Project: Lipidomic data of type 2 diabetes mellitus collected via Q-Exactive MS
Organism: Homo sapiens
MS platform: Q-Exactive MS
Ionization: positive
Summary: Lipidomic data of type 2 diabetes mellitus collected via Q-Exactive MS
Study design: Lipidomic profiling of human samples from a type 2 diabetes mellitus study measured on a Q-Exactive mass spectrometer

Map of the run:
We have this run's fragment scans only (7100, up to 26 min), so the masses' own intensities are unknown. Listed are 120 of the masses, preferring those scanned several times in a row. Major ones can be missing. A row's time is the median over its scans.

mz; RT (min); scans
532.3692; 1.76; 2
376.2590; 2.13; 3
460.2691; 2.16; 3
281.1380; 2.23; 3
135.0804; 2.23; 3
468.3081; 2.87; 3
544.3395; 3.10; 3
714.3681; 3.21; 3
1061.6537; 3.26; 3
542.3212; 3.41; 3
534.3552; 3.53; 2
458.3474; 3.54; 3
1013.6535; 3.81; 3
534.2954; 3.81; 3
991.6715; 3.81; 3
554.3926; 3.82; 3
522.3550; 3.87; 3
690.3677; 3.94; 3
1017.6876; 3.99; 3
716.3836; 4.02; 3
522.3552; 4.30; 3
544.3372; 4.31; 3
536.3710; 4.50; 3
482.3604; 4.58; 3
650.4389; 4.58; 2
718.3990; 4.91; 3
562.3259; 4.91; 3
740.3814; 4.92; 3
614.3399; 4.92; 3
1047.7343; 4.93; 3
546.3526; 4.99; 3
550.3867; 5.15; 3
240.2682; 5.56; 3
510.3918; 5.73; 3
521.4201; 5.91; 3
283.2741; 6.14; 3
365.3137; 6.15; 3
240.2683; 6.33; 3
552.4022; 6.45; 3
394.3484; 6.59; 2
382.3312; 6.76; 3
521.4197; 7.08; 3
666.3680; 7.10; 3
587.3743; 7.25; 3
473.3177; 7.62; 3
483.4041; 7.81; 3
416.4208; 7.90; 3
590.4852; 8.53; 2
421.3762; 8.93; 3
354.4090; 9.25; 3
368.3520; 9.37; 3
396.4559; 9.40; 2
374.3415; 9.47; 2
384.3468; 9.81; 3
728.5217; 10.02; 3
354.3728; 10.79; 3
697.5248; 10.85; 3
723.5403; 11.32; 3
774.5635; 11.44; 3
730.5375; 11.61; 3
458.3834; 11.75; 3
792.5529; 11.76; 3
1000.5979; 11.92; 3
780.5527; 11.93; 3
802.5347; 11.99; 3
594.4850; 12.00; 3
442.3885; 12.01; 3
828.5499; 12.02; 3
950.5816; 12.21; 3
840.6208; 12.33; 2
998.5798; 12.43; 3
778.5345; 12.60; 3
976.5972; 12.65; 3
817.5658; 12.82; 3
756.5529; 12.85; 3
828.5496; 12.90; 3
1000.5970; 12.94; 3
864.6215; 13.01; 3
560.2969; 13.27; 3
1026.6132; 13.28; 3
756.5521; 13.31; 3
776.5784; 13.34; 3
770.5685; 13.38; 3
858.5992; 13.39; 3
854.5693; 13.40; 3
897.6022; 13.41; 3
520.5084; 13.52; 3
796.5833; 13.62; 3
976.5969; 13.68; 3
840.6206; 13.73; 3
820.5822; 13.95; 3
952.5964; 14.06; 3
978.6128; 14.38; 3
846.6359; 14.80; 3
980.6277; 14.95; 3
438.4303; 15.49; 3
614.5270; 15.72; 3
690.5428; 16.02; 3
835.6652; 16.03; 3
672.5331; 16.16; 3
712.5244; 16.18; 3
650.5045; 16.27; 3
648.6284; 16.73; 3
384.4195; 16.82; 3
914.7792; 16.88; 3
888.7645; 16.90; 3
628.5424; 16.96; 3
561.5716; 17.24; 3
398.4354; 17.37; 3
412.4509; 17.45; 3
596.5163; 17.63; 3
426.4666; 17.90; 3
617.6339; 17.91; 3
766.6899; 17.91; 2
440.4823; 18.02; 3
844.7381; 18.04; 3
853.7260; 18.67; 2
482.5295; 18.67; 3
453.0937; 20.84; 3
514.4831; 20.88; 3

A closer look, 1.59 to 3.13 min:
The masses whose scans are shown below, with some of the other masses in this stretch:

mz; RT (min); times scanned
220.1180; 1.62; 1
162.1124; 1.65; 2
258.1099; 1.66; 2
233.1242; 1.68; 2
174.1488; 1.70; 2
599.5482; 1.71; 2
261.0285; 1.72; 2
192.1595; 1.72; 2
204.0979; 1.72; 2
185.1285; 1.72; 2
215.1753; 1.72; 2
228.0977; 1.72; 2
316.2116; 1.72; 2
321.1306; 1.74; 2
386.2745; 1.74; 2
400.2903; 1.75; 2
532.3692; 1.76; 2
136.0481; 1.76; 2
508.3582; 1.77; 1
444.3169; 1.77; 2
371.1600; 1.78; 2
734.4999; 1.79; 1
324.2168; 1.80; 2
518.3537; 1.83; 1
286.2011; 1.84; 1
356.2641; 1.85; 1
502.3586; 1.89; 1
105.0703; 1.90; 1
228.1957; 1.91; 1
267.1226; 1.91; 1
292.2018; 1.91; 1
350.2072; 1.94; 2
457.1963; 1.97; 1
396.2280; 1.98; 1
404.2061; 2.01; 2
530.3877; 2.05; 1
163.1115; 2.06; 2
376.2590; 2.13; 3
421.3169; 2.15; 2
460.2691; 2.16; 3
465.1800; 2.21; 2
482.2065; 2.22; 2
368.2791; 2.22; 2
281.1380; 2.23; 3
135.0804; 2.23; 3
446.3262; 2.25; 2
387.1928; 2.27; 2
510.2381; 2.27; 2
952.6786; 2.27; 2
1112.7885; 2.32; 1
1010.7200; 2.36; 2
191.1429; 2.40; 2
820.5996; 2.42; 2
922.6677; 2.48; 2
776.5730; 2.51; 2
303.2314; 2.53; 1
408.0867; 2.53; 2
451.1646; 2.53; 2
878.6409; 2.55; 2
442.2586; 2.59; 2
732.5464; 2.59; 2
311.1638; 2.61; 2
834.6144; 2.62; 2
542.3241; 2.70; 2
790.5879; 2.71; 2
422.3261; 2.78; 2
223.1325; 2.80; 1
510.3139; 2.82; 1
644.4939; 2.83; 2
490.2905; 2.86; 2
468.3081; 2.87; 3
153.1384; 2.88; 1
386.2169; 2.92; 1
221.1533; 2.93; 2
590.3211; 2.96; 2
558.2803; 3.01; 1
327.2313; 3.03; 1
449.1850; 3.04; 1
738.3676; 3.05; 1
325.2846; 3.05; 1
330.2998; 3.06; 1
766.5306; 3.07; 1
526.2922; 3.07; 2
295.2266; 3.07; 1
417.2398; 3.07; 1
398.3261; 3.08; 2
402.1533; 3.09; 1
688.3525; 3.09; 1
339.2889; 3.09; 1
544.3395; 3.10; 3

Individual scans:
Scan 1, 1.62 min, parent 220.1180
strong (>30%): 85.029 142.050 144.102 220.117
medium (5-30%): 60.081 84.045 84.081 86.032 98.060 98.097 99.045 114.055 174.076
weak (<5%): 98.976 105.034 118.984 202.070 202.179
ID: Low-mass fragments fit 144.102 C7H14NO2+, 114.055 C5H8NO2+, 99.045 C5H7O2+, 98.097 C6H12N+, 98.060 C5H8NO+, 85.029 C4H5O2+, 84.081 C5H10N+, 84.045 C4H6NO+, 60.081 C3H10N+.

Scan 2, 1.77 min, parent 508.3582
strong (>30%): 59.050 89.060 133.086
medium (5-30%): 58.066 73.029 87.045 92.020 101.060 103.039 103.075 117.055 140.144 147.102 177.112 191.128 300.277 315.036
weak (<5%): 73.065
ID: Low-mass fragments fit 147.102 C7H15O3+, 140.144 C9H18N+, 133.086 C6H13O3+, 117.055 C5H9O3+, 103.075 C5H11O2+, 103.039 C4H7O3+, 101.060 C5H9O2+, 89.060 C4H9O2+, 87.045 C4H7O2+, 73.029 C3H5O2+, 58.066 C3H8N+.

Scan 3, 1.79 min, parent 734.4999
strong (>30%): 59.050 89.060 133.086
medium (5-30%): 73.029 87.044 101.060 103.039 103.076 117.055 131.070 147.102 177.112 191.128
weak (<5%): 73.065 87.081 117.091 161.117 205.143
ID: Low-mass fragments fit 147.102 C7H15O3+, 133.086 C6H13O3+, 131.070 C6H11O3+, 117.055 C5H9O3+, 103.076 C5H11O2+, 103.039 C4H7O3+, 101.060 C5H9O2+, 89.060 C4H9O2+, 87.044 C4H7O2+, 73.029 C3H5O2+.

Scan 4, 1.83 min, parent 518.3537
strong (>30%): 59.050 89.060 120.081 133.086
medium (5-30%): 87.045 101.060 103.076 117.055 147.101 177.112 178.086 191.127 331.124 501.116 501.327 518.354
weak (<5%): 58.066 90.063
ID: Ion formula C23H52NO11+; adduct and structure open. Class: Organooxygen compounds.
Peak formulas, by exact mass: 59.050: C3H7O+; 87.045: C4H7O2+; 89.060: C4H9O2+; 101.060: C5H9O2+; 103.076: C5H11O2+; 117.055: C5H9O3+; 133.086: C6H13O3+; 147.101: C7H15O3+; 177.112: C8H17O4+; 178.086: C10H12NO2+; 501.327: C23H49O11+; 518.354: C23H52NO11+ precursor

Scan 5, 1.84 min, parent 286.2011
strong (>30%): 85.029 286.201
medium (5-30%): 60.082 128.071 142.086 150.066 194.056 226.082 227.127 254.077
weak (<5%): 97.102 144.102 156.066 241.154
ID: CAR 8:1, C15H27NO4, [M+H]+; acylcarnitine by its class-specific fragments. Double-bond position and branching are not determined.
Peak formulas, by exact mass: 60.082: C3H10N+; 85.029: C4H5O2+; 97.102: C7H13+; 128.071: C6H10NO2+; 142.086: C7H12NO2+; 286.201: C15H28NO4+ precursor

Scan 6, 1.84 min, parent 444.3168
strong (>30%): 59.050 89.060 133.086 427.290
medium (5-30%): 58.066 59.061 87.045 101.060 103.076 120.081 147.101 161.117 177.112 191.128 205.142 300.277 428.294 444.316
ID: Ion C20H46NO9+, likely [M+NH4]+ of C20H42O9; structure open. Class: Organooxygen compounds.
Peak formulas, by exact mass: 59.050: C3H7O+; 87.045: C4H7O2+; 89.060: C4H9O2+; 101.060: C5H9O2+; 103.076: C5H11O2+; 133.086: C6H13O3+; 147.101: C7H15O3+; 161.117: C8H17O3+; 177.112: C8H17O4+; 191.128: C9H19O4+; 427.290: C20H43O9+; 444.316: C20H46NO9+ precursor

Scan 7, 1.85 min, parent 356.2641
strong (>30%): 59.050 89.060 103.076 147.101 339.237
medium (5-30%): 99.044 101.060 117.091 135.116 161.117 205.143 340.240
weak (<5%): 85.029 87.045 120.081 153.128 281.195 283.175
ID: Ion C16H38NO7+, likely [M+NH4]+ of C16H34O7; structure open. Class: Organooxygen compounds.
Peak formulas, by exact mass: 59.050: C3H7O+; 85.029: C4H5O2+; 87.045: C4H7O2+; 89.060: C4H9O2+; 99.044: C5H7O2+; 101.060: C5H9O2+; 103.076: C5H11O2+; 117.091: C6H13O2+; 135.116: C10H15+; 147.101: C7H15O3+; 153.128: C10H17O+; 161.117: C8H17O3+; 283.175: C12H27O7+

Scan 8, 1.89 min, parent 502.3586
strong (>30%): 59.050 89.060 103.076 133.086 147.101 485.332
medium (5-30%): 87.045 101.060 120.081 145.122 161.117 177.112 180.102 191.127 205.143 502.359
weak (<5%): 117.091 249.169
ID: Ion formula C23H52NO10+; adduct and structure open. Class: Organooxygen compounds.
Peak formulas, by exact mass: 59.050: C3H7O+; 87.045: C4H7O2+; 89.060: C4H9O2+; 101.060: C5H9O2+; 103.076: C5H11O2+; 117.091: C6H13O2+; 133.086: C6H13O3+; 145.122: C8H17O2+; 147.101: C7H15O3+; 161.117: C8H17O3+; 177.112: C8H17O4+; 180.102: C10H14NO2+; 191.127: C9H19O4+; 205.143: C10H21O4+; 249.169: C12H25O5+; 485.332: C23H49O10+; 502.359: C23H52NO10+ precursor

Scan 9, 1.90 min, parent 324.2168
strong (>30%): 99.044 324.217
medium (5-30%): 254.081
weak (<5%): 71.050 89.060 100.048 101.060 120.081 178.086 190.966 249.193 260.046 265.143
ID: Ion formula C18H30NO4+; adduct and structure open.
Peak formulas, by exact mass: 99.044: C5H7O2+; 324.217: C18H30NO4+ precursor

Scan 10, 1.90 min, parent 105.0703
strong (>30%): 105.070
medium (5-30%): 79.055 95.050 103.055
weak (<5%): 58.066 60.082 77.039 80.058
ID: Ion formula C8H9+; adduct and structure open.
Peak formulas, by exact mass: 77.039: C6H5+; 79.055: C6H7+; 105.070: C8H9+ precursor

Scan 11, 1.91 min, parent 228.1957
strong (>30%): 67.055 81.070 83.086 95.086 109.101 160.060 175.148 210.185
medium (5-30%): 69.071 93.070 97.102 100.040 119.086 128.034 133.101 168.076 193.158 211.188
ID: Ion formula C13H26NO2+; adduct and structure open. Class: Fatty Acyls.
Peak formulas, by exact mass: 67.055: C5H7+; 69.071: C5H9+; 81.070: C6H9+; 83.086: C6H11+; 93.070: C7H9+; 95.086: C7H11+; 97.102: C7H13+; 100.040: C4H6NO2+; 109.101: C8H13+; 119.086: C9H11+; 133.101: C10H13+; 175.148: C13H19+; 193.158: C13H21O+; 210.185: C13H24NO+

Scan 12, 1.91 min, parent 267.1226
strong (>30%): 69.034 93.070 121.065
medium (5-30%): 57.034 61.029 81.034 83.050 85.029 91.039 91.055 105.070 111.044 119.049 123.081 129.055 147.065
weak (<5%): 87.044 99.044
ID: Ion formula C14H19O5+; adduct and structure open.
Peak formulas, by exact mass: 57.034: C3H5O+; 61.029: C2H5O2+; 69.034: C4H5O+; 81.034: C5H5O+; 83.050: C5H7O+; 85.029: C4H5O2+; 87.044: C4H7O2+; 91.039: C3H7O3+; 91.055: C7H7+; 93.070: C7H9+; 99.044: C5H7O2+; 105.070: C8H9+; 111.044: C6H7O2+; 119.049: C8H7O+; 121.065: C8H9O+; 123.081: C8H11O+; 129.055: C6H9O3+; 147.065: C6H11O4+
Structure candidates for C14H20O6 [M+H-H2O]+, most likely first: Cc1ccc(C2OC(CO)C(O)C(C(O)CO)O2)cc1 6%; Cc1ccc(C2OCC(O)C(C(O)C(O)CO)O2)cc1 6%; none of these 88%

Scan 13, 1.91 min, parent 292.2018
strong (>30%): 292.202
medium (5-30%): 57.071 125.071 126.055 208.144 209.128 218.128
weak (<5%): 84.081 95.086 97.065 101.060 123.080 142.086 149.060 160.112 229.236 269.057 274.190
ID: Ion C16H26N3O2+, likely [M+H]+ of C16H25N3O2; structure open. Class: Organonitrogen compounds.
Peak formulas, by exact mass: 57.071: C4H9+; 84.081: C5H10N+; 95.086: C7H11+; 97.065: C6H9O+; 101.060: C5H9O2+; 123.080: C8H11O+; 125.071: C6H9N2O+; 126.055: C6H8NO2+; 142.086: C7H12NO2+; 149.060: C9H9O2+; 160.112: C11H14N+; 208.144: C11H18N3O+; 209.128: C11H17N2O2+; 218.128: C12H16N3O+; 292.202: C16H26N3O2+ precursor
Structure candidates for C16H25N3O2 [M+H]+, most likely first: Cc1cnc(NC(=O)C(C)(C)C)cc1NC(=O)C(C)(C)C (in silico) 9%; Cc1cc(NC(=O)C(C)(C)C)ncc1NC(=O)C(C)(C)C 3%; none of these 88%

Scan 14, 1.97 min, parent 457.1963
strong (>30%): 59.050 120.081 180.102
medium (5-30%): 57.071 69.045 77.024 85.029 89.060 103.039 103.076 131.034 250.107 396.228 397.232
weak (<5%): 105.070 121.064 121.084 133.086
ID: Ion C24H29N2O7+, likely [M+H]+ of C24H28N2O7; structure open. Class: Carboxylic acids and derivatives.
Peak formulas, by exact mass: 57.071: C4H9+; 59.050: C3H7O+; 69.045: C3H5N2+; 77.024: C2H5O3+; 85.029: C4H5O2+; 103.039: C4H7O3+; 103.076: C5H11O2+; 105.070: C8H9+; 120.081: C8H10N+; 121.064: C8H9O+; 131.034: C5H7O4+; 180.102: C10H14NO2+; 250.107: C13H16NO4+

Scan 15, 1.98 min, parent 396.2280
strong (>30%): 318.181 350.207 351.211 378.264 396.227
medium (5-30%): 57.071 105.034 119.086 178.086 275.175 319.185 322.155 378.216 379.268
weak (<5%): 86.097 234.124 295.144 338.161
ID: Best ion formula, uncertain: C23H30N3O3+. Another ion of the same compound would help confirm this. Much of the strong signal is not assigned to this ion.

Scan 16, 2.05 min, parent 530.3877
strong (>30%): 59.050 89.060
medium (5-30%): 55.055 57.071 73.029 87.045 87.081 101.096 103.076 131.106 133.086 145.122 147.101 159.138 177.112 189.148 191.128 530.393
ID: Ion C25H56NO10+, likely [M+NH4]+ of C25H52O10; structure open. Class: Organooxygen compounds.
Peak formulas, by exact mass: 55.055: C4H7+; 57.071: C4H9+; 59.050: C3H7O+; 73.029: C3H5O2+; 87.045: C4H7O2+; 87.081: C5H11O+; 89.060: C4H9O2+; 101.096: C6H13O+; 103.076: C5H11O2+; 131.106: C7H15O2+; 133.086: C6H13O3+; 145.122: C8H17O2+; 147.101: C7H15O3+; 159.138: C9H19O2+; 177.112: C8H17O4+; 189.148: C10H21O3+; 191.128: C9H19O4+; 530.393: C25H56NO10+ precursor
Structure candidates for C25H52O10 [M+NH4]+, most likely first: CCCCOCCOCCOCCOCCOCCOCCOCCOCCOCCOC(C)C 7%; CCCCOCCOCCOCCOCCOCCOCCOCCOCCOCCOCCC (in silico) 3%; none of these 90%

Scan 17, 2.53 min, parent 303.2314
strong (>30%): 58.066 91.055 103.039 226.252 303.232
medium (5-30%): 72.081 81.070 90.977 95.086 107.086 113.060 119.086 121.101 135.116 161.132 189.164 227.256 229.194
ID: Ion formula C20H31O2+; adduct and structure open.

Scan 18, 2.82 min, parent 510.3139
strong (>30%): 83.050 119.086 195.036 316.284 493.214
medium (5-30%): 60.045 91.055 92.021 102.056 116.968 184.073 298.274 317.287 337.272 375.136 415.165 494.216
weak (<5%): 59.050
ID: Low-mass fragments fit 119.086 C9H11+, 102.056 C4H8NO2+, 91.055 C7H7+, 83.050 C5H7O+.

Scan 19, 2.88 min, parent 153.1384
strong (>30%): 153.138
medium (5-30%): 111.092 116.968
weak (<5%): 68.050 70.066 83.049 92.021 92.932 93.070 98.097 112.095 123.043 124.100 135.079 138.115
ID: Ion formula C9H17N2+; adduct and structure open.

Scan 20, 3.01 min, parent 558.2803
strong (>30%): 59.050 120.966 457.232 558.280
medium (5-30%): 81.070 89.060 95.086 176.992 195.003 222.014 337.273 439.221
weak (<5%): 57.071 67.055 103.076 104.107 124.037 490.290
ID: Low-mass fragments fit 104.107 C5H14NO+, 103.076 C5H11O2+, 95.086 C7H11+, 89.060 C4H9O2+, 81.070 C6H9+, 67.055 C5H7+, 57.071 C4H9+.

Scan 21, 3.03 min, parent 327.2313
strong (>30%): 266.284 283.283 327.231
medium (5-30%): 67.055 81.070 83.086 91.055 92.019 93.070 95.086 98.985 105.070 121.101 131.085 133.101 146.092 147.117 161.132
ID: Ion formula C22H31O2+; adduct and structure open.
Peak formulas, by exact mass: 67.055: C5H7+; 81.070: C6H9+; 83.086: C6H11+; 91.055: C7H7+; 93.070: C7H9+; 95.086: C7H11+; 105.070: C8H9+; 121.101: C9H13+; 131.085: C10H11+; 133.101: C10H13+; 147.117: C11H15+; 161.132: C12H17+; 327.231: C22H31O2+ precursor

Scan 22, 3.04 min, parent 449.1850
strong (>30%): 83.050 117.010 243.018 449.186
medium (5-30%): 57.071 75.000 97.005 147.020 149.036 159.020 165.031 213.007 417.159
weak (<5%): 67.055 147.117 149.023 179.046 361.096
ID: Best ion formula, uncertain: C20H35O7P2+.
Peak formulas, by exact mass: 57.071: C4H9+; 67.055: C5H7+; 83.050: C5H7O+; 97.005: CH6O3P+; 147.020: C5H8O3P+; 147.117: C11H15+; 149.036: C5H10O3P+; 159.020: C6H8O3P+; 165.031: C5H10O4P+; 179.046: C6H12O4P+; 213.007: C5H11O5P2+; 243.018: C6H13O6P2+; 417.159: C19H31O6P2+; 449.186: C20H35O7P2+ precursor

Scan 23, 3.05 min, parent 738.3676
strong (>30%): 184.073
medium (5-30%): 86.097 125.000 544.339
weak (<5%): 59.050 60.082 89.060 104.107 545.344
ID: Low-mass fragments fit 86.097 C5H12N+.

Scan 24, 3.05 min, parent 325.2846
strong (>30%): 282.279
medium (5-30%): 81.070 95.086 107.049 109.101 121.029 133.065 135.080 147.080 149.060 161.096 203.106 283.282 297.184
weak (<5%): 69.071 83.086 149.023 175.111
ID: Low-mass fragments fit 109.101 C8H13+, 107.049 C7H7O+, 95.086 C7H11+, 81.070 C6H9+.

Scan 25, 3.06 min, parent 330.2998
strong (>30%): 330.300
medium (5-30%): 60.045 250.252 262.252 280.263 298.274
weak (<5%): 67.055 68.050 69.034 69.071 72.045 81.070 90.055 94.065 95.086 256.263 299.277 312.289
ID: Ion C19H40NO3+, likely [M+H]+ of C19H39NO3; structure open.

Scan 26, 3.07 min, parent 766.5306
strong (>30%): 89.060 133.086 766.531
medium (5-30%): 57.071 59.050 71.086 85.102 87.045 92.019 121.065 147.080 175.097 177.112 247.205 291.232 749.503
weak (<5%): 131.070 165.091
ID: Tentatively CCCCCCCCCc1ccc(OCCOCCOCCOCCOCCOCCOCCOCCOCCOCCOCCOCCO)cc1 or a related isomer (C39H72O13, [M+NH4]+).
Peak formulas, by exact mass: 57.071: C4H9+; 59.050: C3H7O+; 71.086: C5H11+; 85.102: C6H13+; 87.045: C4H7O2+; 89.060: C4H9O2+; 121.065: C8H9O+; 131.070: C6H11O3+; 133.086: C6H13O3+; 147.080: C10H11O+; 165.091: C10H13O2+; 175.097: C8H15O4+; 177.112: C8H17O4+; 291.232: C19H31O2+; 766.531: C39H76NO13+ precursor
Structure candidates for C39H72O13 [M+NH4]+, most likely first: CCCCCCCCCc1ccc(OCCOCCOCCOCCOCCOCCOCCOCCOCCOCCOCCOCCO)cc1 33%; CCCCCCC(C)(C)c1ccc(OCCOCCOCCOCCOCCOCCOCCOCCOCCOCCOCCOCCO)cc1 4%; none of these 63%

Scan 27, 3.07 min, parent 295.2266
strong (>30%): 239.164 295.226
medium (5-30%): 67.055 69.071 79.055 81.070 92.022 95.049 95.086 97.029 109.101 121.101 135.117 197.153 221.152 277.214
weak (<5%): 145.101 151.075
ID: Ion formula C18H31O3+; adduct and structure open.

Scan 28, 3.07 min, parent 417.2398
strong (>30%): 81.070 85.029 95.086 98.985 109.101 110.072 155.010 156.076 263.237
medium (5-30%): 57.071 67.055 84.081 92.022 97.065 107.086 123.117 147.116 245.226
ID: Low-mass fragments fit 123.117 C9H15+, 110.072 C5H8N3+, 109.101 C8H13+, 107.086 C8H11+, 97.065 C6H9O+, 95.086 C7H11+, 85.029 C4H5O2+, 84.081 C5H10N+, 81.070 C6H9+, 67.055 C5H7+, 57.071 C4H9+.

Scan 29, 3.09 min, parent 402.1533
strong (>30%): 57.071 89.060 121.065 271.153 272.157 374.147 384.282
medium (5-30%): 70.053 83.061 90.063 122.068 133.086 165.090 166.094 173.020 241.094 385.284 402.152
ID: Low-mass fragments fit 133.086 C6H13O3+, 121.065 C8H9O+, 89.060 C4H9O2+, 83.061 C4H7N2+. Formula candidates: C15H25N5O6P+, score 0.08.

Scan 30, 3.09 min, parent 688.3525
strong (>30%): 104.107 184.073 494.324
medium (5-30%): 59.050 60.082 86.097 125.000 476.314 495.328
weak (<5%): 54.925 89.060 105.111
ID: Low-mass fragments fit 104.107 C5H14NO+, 86.097 C5H12N+.

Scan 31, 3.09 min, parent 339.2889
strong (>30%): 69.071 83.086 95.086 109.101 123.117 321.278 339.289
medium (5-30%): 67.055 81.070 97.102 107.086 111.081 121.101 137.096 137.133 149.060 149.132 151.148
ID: Ion C21H39O3+, likely [M+H]+ of C21H38O3; structure open.
Peak formulas, by exact mass: 67.055: C5H7+; 69.071: C5H9+; 81.070: C6H9+; 83.086: C6H11+; 95.086: C7H11+; 97.102: C7H13+; 107.086: C8H11+; 109.101: C8H13+; 111.081: C7H11O+; 121.101: C9H13+; 123.117: C9H15+; 137.096: C9H13O+; 137.133: C10H17+; 149.132: C11H17+; 151.148: C11H19+; 339.289: C21H39O3+ precursor

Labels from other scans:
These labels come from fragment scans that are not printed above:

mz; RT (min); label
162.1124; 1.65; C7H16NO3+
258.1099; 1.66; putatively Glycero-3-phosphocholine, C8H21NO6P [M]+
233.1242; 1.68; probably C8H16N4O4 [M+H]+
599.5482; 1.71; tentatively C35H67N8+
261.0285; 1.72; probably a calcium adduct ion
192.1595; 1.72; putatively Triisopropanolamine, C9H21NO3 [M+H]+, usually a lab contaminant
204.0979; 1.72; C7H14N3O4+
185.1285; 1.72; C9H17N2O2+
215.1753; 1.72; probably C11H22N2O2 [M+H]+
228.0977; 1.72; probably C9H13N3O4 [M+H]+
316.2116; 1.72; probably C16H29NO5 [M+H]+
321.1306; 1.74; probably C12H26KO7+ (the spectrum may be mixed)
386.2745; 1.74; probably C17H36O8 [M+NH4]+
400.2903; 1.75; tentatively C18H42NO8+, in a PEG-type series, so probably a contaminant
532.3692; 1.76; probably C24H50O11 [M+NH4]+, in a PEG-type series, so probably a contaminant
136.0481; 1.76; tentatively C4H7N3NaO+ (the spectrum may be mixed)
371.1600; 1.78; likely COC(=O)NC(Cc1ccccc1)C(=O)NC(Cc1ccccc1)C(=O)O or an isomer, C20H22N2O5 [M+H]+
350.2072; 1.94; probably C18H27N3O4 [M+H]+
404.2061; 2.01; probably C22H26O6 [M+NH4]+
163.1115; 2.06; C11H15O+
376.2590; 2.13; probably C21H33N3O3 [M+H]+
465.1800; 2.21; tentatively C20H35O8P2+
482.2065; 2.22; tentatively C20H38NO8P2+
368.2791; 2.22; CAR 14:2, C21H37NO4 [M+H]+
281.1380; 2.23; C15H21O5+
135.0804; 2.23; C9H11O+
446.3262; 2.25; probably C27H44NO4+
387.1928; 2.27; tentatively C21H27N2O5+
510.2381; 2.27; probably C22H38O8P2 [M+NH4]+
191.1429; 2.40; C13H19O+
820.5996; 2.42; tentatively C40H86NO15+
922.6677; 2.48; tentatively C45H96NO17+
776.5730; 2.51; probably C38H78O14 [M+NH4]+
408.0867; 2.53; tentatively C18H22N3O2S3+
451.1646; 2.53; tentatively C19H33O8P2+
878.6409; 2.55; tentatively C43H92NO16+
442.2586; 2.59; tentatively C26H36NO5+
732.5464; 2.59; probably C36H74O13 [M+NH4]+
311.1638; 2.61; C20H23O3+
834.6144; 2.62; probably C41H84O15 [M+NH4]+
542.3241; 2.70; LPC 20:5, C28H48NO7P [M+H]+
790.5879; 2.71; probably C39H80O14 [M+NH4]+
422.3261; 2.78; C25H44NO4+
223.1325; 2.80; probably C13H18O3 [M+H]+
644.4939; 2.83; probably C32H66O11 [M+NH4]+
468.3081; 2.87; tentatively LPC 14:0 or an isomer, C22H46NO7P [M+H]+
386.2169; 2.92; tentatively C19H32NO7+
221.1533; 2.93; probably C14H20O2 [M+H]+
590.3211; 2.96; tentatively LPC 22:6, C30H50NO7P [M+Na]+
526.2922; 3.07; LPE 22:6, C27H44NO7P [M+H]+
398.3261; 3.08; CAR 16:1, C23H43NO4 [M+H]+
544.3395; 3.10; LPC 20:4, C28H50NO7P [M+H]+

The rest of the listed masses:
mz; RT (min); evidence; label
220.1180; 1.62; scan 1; no label
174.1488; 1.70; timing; probably [M+H-H2O]+ of the molecule that gives 192.1595 (putatively Triisopropanolamine), usually a lab contaminant
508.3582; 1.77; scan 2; no label
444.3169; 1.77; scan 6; probably C20H42O9 [M+NH4]+, in a PEG-type series, so probably a contaminant
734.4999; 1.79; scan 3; no label
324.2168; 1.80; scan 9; C18H30NO4+
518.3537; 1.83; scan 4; C23H52NO11+
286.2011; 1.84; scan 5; CAR 8:1, C15H27NO4 [M+H]+
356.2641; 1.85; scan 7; probably C16H34O7 [M+NH4]+
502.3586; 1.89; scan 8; C23H52NO10+
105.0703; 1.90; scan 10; C8H9+
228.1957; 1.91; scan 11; C13H26NO2+
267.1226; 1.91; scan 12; C14H19O5+
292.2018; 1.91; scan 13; probably C16H25N3O2 [M+H]+
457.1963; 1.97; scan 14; probably C24H28N2O7 [M+H]+
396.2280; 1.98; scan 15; tentatively C23H30N3O3+ (the spectrum may be mixed)
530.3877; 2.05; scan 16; probably C25H52O10 [M+NH4]+
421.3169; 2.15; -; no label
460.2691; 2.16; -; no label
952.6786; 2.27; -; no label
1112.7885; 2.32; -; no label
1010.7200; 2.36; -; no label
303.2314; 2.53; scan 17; probably C20H31O2+
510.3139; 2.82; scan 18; no label
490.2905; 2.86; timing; probably [M+Na]+ of the molecule that gives 468.3081 (tentatively LPC 14:0 or an isomer)
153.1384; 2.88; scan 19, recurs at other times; probably C9H17N2+ (perhaps background, or a peak's tail)
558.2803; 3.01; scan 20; no label
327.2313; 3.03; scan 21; C22H31O2+
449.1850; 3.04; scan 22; tentatively C20H35O7P2+
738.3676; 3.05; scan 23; no label
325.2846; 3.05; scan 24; no label
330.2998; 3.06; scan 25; probably C19H39NO3 [M+H]+
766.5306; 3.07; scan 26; tentatively CCCCCCCCCc1ccc(OCCOCCOCCOCCOCCOCCOCCOCCOCCOCCOCCOCCO)cc1 or an isomer, C39H72O13 [M+NH4]+, usually a lab contaminant
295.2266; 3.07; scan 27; probably C18H31O3+
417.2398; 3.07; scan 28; no label
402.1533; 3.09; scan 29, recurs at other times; no label (perhaps background, or a peak's tail)
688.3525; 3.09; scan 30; no label
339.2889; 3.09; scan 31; probably C21H38O3 [M+H]+

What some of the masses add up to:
- At 1.72 min, 2 masses probably come from one molecule, putatively Triisopropanolamine (C9H21NO3), usually a lab contaminant: 192.1595 [M+H]+ and 174.1488 [M+H-H2O]+.
- At 2.87 min, 2 masses probably come from one molecule, tentatively LPC 14:0 or an isomer (C22H46NO7P): 468.3081 [M+H]+ and 490.2905 [M+Na]+.